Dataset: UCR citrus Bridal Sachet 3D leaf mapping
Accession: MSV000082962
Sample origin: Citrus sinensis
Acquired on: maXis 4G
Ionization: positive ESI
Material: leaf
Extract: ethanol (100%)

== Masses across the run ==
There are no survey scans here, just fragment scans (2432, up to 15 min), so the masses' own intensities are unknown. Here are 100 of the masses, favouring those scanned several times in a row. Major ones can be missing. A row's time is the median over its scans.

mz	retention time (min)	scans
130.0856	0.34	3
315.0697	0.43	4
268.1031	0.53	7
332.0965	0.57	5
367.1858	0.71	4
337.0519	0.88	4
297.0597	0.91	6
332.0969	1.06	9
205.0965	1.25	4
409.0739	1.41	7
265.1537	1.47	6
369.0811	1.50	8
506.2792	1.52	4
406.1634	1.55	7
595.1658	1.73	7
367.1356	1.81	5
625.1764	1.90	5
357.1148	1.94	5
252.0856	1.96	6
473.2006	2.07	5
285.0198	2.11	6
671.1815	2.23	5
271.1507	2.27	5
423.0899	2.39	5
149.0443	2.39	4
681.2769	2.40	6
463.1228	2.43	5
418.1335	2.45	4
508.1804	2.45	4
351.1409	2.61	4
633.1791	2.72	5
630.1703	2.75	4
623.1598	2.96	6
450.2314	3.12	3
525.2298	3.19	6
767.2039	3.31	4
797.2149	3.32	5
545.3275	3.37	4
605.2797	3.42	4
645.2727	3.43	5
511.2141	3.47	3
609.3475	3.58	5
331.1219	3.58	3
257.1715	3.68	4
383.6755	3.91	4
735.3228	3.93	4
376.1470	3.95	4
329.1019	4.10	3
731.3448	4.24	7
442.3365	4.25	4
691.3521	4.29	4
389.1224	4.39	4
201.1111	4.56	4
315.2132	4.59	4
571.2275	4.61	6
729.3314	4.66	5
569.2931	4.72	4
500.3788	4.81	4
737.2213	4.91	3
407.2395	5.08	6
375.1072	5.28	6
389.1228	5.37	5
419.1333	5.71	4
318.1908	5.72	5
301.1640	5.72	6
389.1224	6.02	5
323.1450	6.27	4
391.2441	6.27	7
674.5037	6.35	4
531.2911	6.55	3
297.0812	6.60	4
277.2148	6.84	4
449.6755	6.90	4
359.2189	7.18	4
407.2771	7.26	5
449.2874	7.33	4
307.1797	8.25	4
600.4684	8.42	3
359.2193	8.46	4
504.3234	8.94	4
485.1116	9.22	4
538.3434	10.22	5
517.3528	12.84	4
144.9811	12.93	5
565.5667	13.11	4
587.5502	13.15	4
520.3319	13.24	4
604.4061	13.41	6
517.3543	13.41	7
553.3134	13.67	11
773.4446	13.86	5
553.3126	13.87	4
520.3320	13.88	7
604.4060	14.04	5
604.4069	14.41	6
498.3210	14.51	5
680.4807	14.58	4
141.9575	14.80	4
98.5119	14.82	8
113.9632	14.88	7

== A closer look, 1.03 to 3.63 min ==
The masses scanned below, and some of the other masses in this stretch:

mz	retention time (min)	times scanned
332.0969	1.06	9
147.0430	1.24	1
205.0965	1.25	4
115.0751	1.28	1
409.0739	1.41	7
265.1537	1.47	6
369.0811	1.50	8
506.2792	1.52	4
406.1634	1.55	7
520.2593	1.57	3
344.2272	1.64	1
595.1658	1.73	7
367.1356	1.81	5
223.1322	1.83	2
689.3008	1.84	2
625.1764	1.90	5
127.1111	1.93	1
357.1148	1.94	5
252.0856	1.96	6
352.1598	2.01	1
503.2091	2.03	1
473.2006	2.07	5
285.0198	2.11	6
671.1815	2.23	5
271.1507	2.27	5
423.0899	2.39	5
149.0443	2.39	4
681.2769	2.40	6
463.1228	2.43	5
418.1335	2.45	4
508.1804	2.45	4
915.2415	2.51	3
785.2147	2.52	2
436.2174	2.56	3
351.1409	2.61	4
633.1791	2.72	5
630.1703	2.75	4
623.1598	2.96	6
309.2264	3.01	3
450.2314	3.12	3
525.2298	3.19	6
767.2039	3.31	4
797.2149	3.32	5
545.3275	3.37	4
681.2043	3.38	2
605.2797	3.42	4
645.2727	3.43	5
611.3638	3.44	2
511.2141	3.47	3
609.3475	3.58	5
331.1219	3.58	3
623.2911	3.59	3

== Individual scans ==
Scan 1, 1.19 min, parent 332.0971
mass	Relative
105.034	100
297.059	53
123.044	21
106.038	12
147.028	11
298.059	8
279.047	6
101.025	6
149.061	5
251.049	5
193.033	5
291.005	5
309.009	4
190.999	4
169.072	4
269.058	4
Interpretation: Ion C13H18NO9+, likely [M+NH4]+ of C13H14O9; structure open. Confidence 0.96.
Chance of each structure for C13H14O9 [M+NH4]+: 2-benzoyloxy-3,4,5-trihydroxyhexanedioic acid, O=C(OC(C(=O)O)C(O)C(O)C(O)C(=O)O)c1ccccc1: 50% | O=C(OC(C(O)C(=O)O)C(O)C(O)C(=O)O)c1ccccc1 (in silico): 4% | not listed: 46%
Peak assignments: m/z 105.034 C7H5O+ | m/z 123.044 C7H7O2+ | m/z 147.028 C5H7O5+ | m/z 193.033 C6H9O7+ | m/z 279.047 C13H11O7+ (2 H2O + NH3 lost) | m/z 297.059 C13H13O8+ (H2O + NH3 lost)

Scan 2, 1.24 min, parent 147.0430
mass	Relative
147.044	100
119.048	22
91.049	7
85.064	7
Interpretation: The ion is C9H7O2+. Confidence 0.99.
Peak assignments: m/z 119.048 C8H7O+ (CO lost) | m/z 147.044 C9H7O2+ precursor

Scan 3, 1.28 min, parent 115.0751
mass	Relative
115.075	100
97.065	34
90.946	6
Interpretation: Ion C6H11O2+, likely [M+H]+ of C6H10O2; structure open. Confidence 0.92.
Chance of each structure for C6H10O2 [M+H]+: Hexane-2,5-dione, CC(=O)CCC(C)=O: 18% | 5-Hexanolide, CC1CCCC(=O)O1: 4% | Gamma-Caprolactone, CCC1CCC(=O)O1: 3% | not listed: 75%
Peak assignments: m/z 97.065 C6H9O+ (H2O lost) | m/z 115.075 C6H11O2+ precursor

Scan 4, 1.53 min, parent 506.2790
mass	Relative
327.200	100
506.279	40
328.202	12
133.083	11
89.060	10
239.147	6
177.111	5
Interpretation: Ion C20H44NO13+, likely [M+NH4]+ of C20H40O13; structure open. Confidence 0.91. Likely class: Organooxygen compounds.
Chance of each structure for C20H40O13 [M+NH4]+: OCCOCCOCCOCCOCCOCCOCCOC1OC(CO)C(O)C(O)C1O (in silico): 20% | not listed: 80%
Peak assignments: m/z 89.060 C4H9O2+ | m/z 177.111 C8H17O4+ | m/z 239.147 C10H23O6+ | m/z 327.200 C14H31O8+ | m/z 506.279 C20H44NO13+ precursor

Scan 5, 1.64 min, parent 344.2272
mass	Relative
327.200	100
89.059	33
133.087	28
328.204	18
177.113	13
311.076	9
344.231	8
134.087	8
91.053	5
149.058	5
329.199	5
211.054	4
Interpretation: The ion is C14H34NO8+. Confidence 1.00. Likely class: Organooxygen compounds.
Peak assignments: m/z 89.059 C4H9O2+ | m/z 91.053 C7H7+ | m/z 149.058 C9H9O2+ | m/z 177.113 C8H17O4+ | m/z 327.200 C14H31O8+ (NH3 lost) | m/z 344.231 C14H34NO8+ precursor

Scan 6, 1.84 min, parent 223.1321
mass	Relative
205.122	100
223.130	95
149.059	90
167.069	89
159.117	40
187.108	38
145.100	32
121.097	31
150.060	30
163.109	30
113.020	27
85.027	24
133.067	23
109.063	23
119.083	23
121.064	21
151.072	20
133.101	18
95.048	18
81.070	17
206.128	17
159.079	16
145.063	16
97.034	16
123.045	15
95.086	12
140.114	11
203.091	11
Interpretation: The ion is C13H19O3+. Confidence 1.00.
Peak assignments: m/z 81.070 C6H9+ | m/z 85.027 C4H5O2+ | m/z 95.048 C6H7O+ | m/z 95.086 C7H11+ | m/z 109.063 C7H9O+ | m/z 121.064 C8H9O+ | m/z 123.045 C7H7O2+ | m/z 133.101 C10H13+ (C3H6O3 lost) | m/z 145.063 C10H9O+ | m/z 145.100 C11H13+ (C2H6O3 lost) | m/z 149.059 C9H9O2+ (C4H10O lost) | m/z 159.079 C11H11O+ | m/z 159.117 C12H15+ (CH2O2 + H2O lost) | m/z 167.069 C9H11O3+ (C4H8 lost) | m/z 205.122 C13H17O2+ (H2O lost) | m/z 223.130 C13H19O3+ precursor

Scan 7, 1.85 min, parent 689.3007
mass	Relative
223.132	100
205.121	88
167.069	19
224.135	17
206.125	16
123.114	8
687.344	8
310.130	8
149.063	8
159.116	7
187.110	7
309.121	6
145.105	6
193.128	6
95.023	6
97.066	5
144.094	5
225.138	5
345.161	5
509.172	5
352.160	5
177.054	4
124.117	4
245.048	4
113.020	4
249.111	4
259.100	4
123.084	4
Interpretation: The ion is C32H49O16+. This ion alone may not settle the call. Confidence 0.95.
Peak assignments: m/z 159.116 C12H15+ | m/z 167.069 C9H11O3+ | m/z 177.054 C10H9O3+ | m/z 187.110 C13H15O+ | m/z 205.121 C13H17O2+ | m/z 223.132 C13H19O3+ | m/z 245.048 C6H13O10+ | m/z 249.111 C14H17O4+ | m/z 259.100 C8H19O9+ | m/z 345.161 C27H21+

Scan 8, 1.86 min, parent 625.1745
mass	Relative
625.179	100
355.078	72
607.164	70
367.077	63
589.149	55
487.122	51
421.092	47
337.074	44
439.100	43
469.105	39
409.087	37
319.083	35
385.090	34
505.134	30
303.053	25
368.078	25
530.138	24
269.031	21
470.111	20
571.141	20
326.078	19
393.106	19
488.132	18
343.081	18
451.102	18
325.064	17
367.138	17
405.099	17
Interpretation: The ion is C28H33O16+. Confidence 0.95.
Peak assignments: m/z 269.031 C11H9O8+ | m/z 303.053 C8H15O12+ | m/z 319.083 C9H19O12+ | m/z 337.074 C12H17O11+ | m/z 343.081 C18H15O7+ | m/z 355.078 C19H15O7+ | m/z 367.077 C20H15O7+ | m/z 367.138 C18H23O8+ | m/z 385.090 C20H17O8+ | m/z 405.099 C16H21O12+ | m/z 421.092 C16H21O13+ | m/z 487.122 C24H23O11+ | m/z 505.134 C24H25O12+ | m/z 571.141 C28H27O13+ (3 H2O lost) | m/z 589.149 C28H29O14+ (2 H2O lost) | m/z 607.164 C28H31O15+ (H2O lost) | m/z 625.179 C28H33O16+ precursor

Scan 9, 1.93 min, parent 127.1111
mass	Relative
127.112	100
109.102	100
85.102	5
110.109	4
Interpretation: Best ion formula, uncertain: C8H15O+. Confidence 0.89.
Peak assignments: m/z 85.102 C6H13+ (C2H2O lost) | m/z 109.102 C8H13+ (H2O lost) | m/z 127.112 C8H15O+ precursor

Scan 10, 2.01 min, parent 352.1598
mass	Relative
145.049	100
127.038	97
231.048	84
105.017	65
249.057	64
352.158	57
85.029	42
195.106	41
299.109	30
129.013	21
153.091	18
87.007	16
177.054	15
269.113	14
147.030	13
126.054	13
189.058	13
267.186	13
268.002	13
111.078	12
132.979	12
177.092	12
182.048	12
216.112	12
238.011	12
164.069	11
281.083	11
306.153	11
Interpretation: Ion C14H26NO9+, likely [M+NH4]+ of C14H22O9; structure open. Confidence 0.93.
Chance of each structure for C14H22O9 [M+NH4]+: CC(C)=CCOC1OC(COC(=O)CC(=O)O)C(O)C(O)C1O (in silico): 8% | C=CC(C)(C)OC1OC(COC(=O)CC(=O)O)C(O)C(O)C1O (in silico): 3% | not listed: 89%
Peak assignments: m/z 85.029 C4H5O2+ | m/z 87.007 C3H3O3+ | m/z 105.017 C3H5O4+ | m/z 127.038 C6H7O3+ | m/z 145.049 C6H9O4+ | m/z 147.030 C5H7O5+ | m/z 153.091 C9H13O2+ | m/z 164.069 C9H10NO2+ | m/z 177.054 C10H9O3+ | m/z 281.083 C10H17O9+ (C4H9N lost) | m/z 299.109 C14H19O7+ (2 H2O + NH3 lost) | m/z 306.153 C13H24NO7+ (CH2O2 lost) | m/z 352.158 C14H26NO9+ precursor

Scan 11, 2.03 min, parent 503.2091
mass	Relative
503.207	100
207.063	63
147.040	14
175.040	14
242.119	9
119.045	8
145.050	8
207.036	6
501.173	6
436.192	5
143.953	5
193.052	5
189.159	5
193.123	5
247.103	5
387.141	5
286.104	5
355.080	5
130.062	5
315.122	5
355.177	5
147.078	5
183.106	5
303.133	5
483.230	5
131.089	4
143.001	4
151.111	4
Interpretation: The ion is C21H36NaO12+. This ion alone may not settle the call. Confidence 0.92.
Peak assignments: m/z 119.045 C6H8NaO+ | m/z 145.050 C6H9O4+ | m/z 147.040 C7H8NaO2+ | m/z 147.078 C8H12NaO+ | m/z 151.111 C10H15O+ | m/z 175.040 C10H7O3+ | m/z 193.123 C12H17O2+ | m/z 315.122 C18H19O5+ | m/z 355.080 C10H20NaO12+ | m/z 355.177 C18H27O7+ | m/z 503.207 C21H36NaO12+ precursor

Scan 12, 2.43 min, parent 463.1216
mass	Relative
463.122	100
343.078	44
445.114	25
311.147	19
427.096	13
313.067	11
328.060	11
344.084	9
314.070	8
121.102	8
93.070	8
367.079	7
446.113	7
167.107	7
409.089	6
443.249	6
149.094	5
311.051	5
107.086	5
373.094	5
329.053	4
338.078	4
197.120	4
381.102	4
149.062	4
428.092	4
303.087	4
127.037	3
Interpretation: The ion is C22H23O11+. Confidence 0.96.
Peak assignments: m/z 93.070 C7H9+ | m/z 107.086 C8H11+ | m/z 127.037 C6H7O3+ | m/z 149.094 C10H13O+ | m/z 167.107 C10H15O2+ | m/z 303.087 C16H15O6+ | m/z 313.067 C17H13O6+ | m/z 343.078 C18H15O7+ | m/z 367.079 C20H15O7+ | m/z 373.094 C19H17O8+ (C3H6O3 lost) | m/z 409.089 C22H17O8+ (3 H2O lost) | m/z 445.114 C22H21O10+ (H2O lost) | m/z 463.122 C22H23O11+ precursor

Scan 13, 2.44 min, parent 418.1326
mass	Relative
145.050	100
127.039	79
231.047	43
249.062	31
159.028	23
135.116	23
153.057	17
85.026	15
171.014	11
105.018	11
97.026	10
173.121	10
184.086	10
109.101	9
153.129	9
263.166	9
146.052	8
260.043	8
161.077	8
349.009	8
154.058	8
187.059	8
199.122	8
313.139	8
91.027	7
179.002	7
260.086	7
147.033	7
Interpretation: The ion is C17H24NO11+. Confidence 1.00.
Peak assignments: m/z 105.018 C3H5O4+ | m/z 109.101 C8H13+ | m/z 127.039 C6H7O3+ | m/z 135.116 C10H15+ | m/z 145.050 C6H9O4+ | m/z 159.028 C6H7O5+ | m/z 187.059 C8H11O5+ | m/z 231.047 C9H11O7+

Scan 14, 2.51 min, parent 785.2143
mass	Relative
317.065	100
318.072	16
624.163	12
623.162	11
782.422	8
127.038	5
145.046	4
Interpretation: Ion C34H41O21+, likely [M+H]+ of C34H40O21; structure open. Confidence 0.94.
Peak assignments: m/z 127.038 C6H7O3+ | m/z 317.065 C16H13O7+

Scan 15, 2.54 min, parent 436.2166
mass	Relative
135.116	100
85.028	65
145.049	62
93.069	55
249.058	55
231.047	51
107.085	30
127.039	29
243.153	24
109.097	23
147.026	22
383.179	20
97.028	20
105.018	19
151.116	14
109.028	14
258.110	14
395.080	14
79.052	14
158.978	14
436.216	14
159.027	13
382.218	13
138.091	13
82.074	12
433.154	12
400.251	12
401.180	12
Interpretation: The ion is C19H34NO10+. Confidence 0.98.
Peak assignments: m/z 79.052 C6H7+ | m/z 85.028 C4H5O2+ | m/z 93.069 C7H9+ | m/z 97.028 C5H5O2+ | m/z 105.018 C3H5O4+ | m/z 107.085 C8H11+ | m/z 109.028 C6H5O2+ | m/z 127.039 C6H7O3+ | m/z 135.116 C10H15+ | m/z 145.049 C6H9O4+ | m/z 159.027 C6H7O5+ | m/z 231.047 C9H11O7+ | m/z 249.058 C9H13O8+ | m/z 401.180 C19H29O9+ (H2O + NH3 lost) | m/z 436.216 C19H34NO10+ precursor

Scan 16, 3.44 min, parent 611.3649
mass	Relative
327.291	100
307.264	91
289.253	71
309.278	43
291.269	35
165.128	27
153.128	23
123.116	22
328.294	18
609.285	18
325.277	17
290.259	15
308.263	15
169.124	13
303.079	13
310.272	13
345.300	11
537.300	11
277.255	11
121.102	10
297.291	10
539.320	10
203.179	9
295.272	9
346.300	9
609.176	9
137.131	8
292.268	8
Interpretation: Small ions: 165.128 C11H17O+.

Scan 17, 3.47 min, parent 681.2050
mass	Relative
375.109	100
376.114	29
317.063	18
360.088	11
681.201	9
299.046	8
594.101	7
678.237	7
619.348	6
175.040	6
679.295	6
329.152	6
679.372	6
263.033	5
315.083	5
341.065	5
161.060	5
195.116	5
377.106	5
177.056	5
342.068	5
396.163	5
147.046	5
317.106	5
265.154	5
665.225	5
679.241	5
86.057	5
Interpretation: The ion is C31H37O17+. A better scan would help confirm this. Confidence 0.95.
Peak assignments: m/z 161.060 C10H9O2+ | m/z 175.040 C10H7O3+ | m/z 195.116 C15H15+ | m/z 315.083 C17H15O6+ | m/z 317.063 C16H13O7+ | m/z 317.106 C10H21O11+ | m/z 329.152 C23H21O2+ | m/z 341.065 C18H13O7+ | m/z 377.106 C15H21O11+ | m/z 681.201 C31H37O17+ precursor

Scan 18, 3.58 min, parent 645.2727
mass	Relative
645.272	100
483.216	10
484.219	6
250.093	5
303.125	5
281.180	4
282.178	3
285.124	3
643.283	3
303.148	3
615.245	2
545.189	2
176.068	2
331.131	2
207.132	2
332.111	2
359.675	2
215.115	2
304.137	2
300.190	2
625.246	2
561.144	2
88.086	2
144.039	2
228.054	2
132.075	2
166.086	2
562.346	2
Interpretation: Precursor loses C6H10O5 to 483.216. Small ions: 88.086 C3H10N3+.

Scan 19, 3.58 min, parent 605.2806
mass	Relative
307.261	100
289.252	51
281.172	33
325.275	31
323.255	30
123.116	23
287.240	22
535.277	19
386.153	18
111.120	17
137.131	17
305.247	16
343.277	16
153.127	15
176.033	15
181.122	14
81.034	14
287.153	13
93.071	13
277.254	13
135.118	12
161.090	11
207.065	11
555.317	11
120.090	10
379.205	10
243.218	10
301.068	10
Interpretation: Precursor loses C12H20O10 to 281.172. Small ions: 161.090 C6H13N2O3+, 93.071 C7H9+, 81.034 C5H5O+.

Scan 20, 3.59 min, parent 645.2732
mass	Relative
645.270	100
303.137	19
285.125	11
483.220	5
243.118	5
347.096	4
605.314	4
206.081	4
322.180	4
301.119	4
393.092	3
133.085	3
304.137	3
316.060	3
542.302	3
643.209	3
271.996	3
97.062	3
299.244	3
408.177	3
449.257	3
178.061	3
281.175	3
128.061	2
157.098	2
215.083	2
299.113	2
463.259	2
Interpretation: Precursor loses C6H10O5 to 483.220.

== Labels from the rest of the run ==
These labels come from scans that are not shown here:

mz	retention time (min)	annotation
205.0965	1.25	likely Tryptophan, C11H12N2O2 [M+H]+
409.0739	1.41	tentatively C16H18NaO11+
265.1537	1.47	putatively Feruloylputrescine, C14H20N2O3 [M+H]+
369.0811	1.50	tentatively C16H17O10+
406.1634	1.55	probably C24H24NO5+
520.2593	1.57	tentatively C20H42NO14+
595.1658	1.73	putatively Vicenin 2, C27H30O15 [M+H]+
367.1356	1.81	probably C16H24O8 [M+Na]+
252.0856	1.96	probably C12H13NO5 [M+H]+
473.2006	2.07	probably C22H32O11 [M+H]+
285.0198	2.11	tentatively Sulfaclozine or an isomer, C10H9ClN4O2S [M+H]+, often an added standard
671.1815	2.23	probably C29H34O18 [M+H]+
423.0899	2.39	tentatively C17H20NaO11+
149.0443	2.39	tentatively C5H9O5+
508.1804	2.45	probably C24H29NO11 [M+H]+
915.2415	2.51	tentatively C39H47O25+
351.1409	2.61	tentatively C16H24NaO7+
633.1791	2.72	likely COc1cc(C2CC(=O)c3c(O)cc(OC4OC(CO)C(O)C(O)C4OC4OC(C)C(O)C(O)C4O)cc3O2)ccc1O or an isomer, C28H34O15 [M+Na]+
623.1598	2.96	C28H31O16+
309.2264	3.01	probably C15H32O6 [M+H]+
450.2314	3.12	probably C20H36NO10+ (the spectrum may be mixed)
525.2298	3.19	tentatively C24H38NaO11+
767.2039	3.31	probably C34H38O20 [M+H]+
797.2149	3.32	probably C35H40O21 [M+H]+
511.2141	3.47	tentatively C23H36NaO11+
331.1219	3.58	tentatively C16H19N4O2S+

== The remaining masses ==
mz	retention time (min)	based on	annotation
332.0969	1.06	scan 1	probably C13H14O9 [M+NH4]+
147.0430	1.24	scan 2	C9H7O2+
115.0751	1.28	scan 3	probably C6H10O2 [M+H]+
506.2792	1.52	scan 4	probably C20H40O13 [M+NH4]+
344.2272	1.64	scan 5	C14H34NO8+
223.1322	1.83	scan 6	C13H19O3+
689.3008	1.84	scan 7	probably C32H49O16+
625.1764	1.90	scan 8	C28H33O16+
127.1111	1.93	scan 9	tentatively C8H15O+
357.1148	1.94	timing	probably [M+Na]+ of the molecule that gives 352.1598 (C14H22O9)
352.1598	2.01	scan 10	probably C14H22O9 [M+NH4]+
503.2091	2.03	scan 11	probably C21H36NaO12+
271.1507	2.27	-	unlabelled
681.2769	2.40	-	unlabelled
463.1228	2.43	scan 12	C22H23O11+
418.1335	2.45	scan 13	C17H24NO11+
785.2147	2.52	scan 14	probably C34H40O21 [M+H]+
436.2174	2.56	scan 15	C19H34NO10+
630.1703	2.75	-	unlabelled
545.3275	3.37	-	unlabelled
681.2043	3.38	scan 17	probably C31H37O17+
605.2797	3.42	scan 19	unlabelled
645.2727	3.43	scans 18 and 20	unlabelled
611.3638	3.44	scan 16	unlabelled
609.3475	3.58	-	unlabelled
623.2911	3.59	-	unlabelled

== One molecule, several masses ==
- At 2.01 min, 2 masses probably come from one molecule, C14H22O9: 352.1598 [M+NH4]+ and 357.1148 [M+Na]+.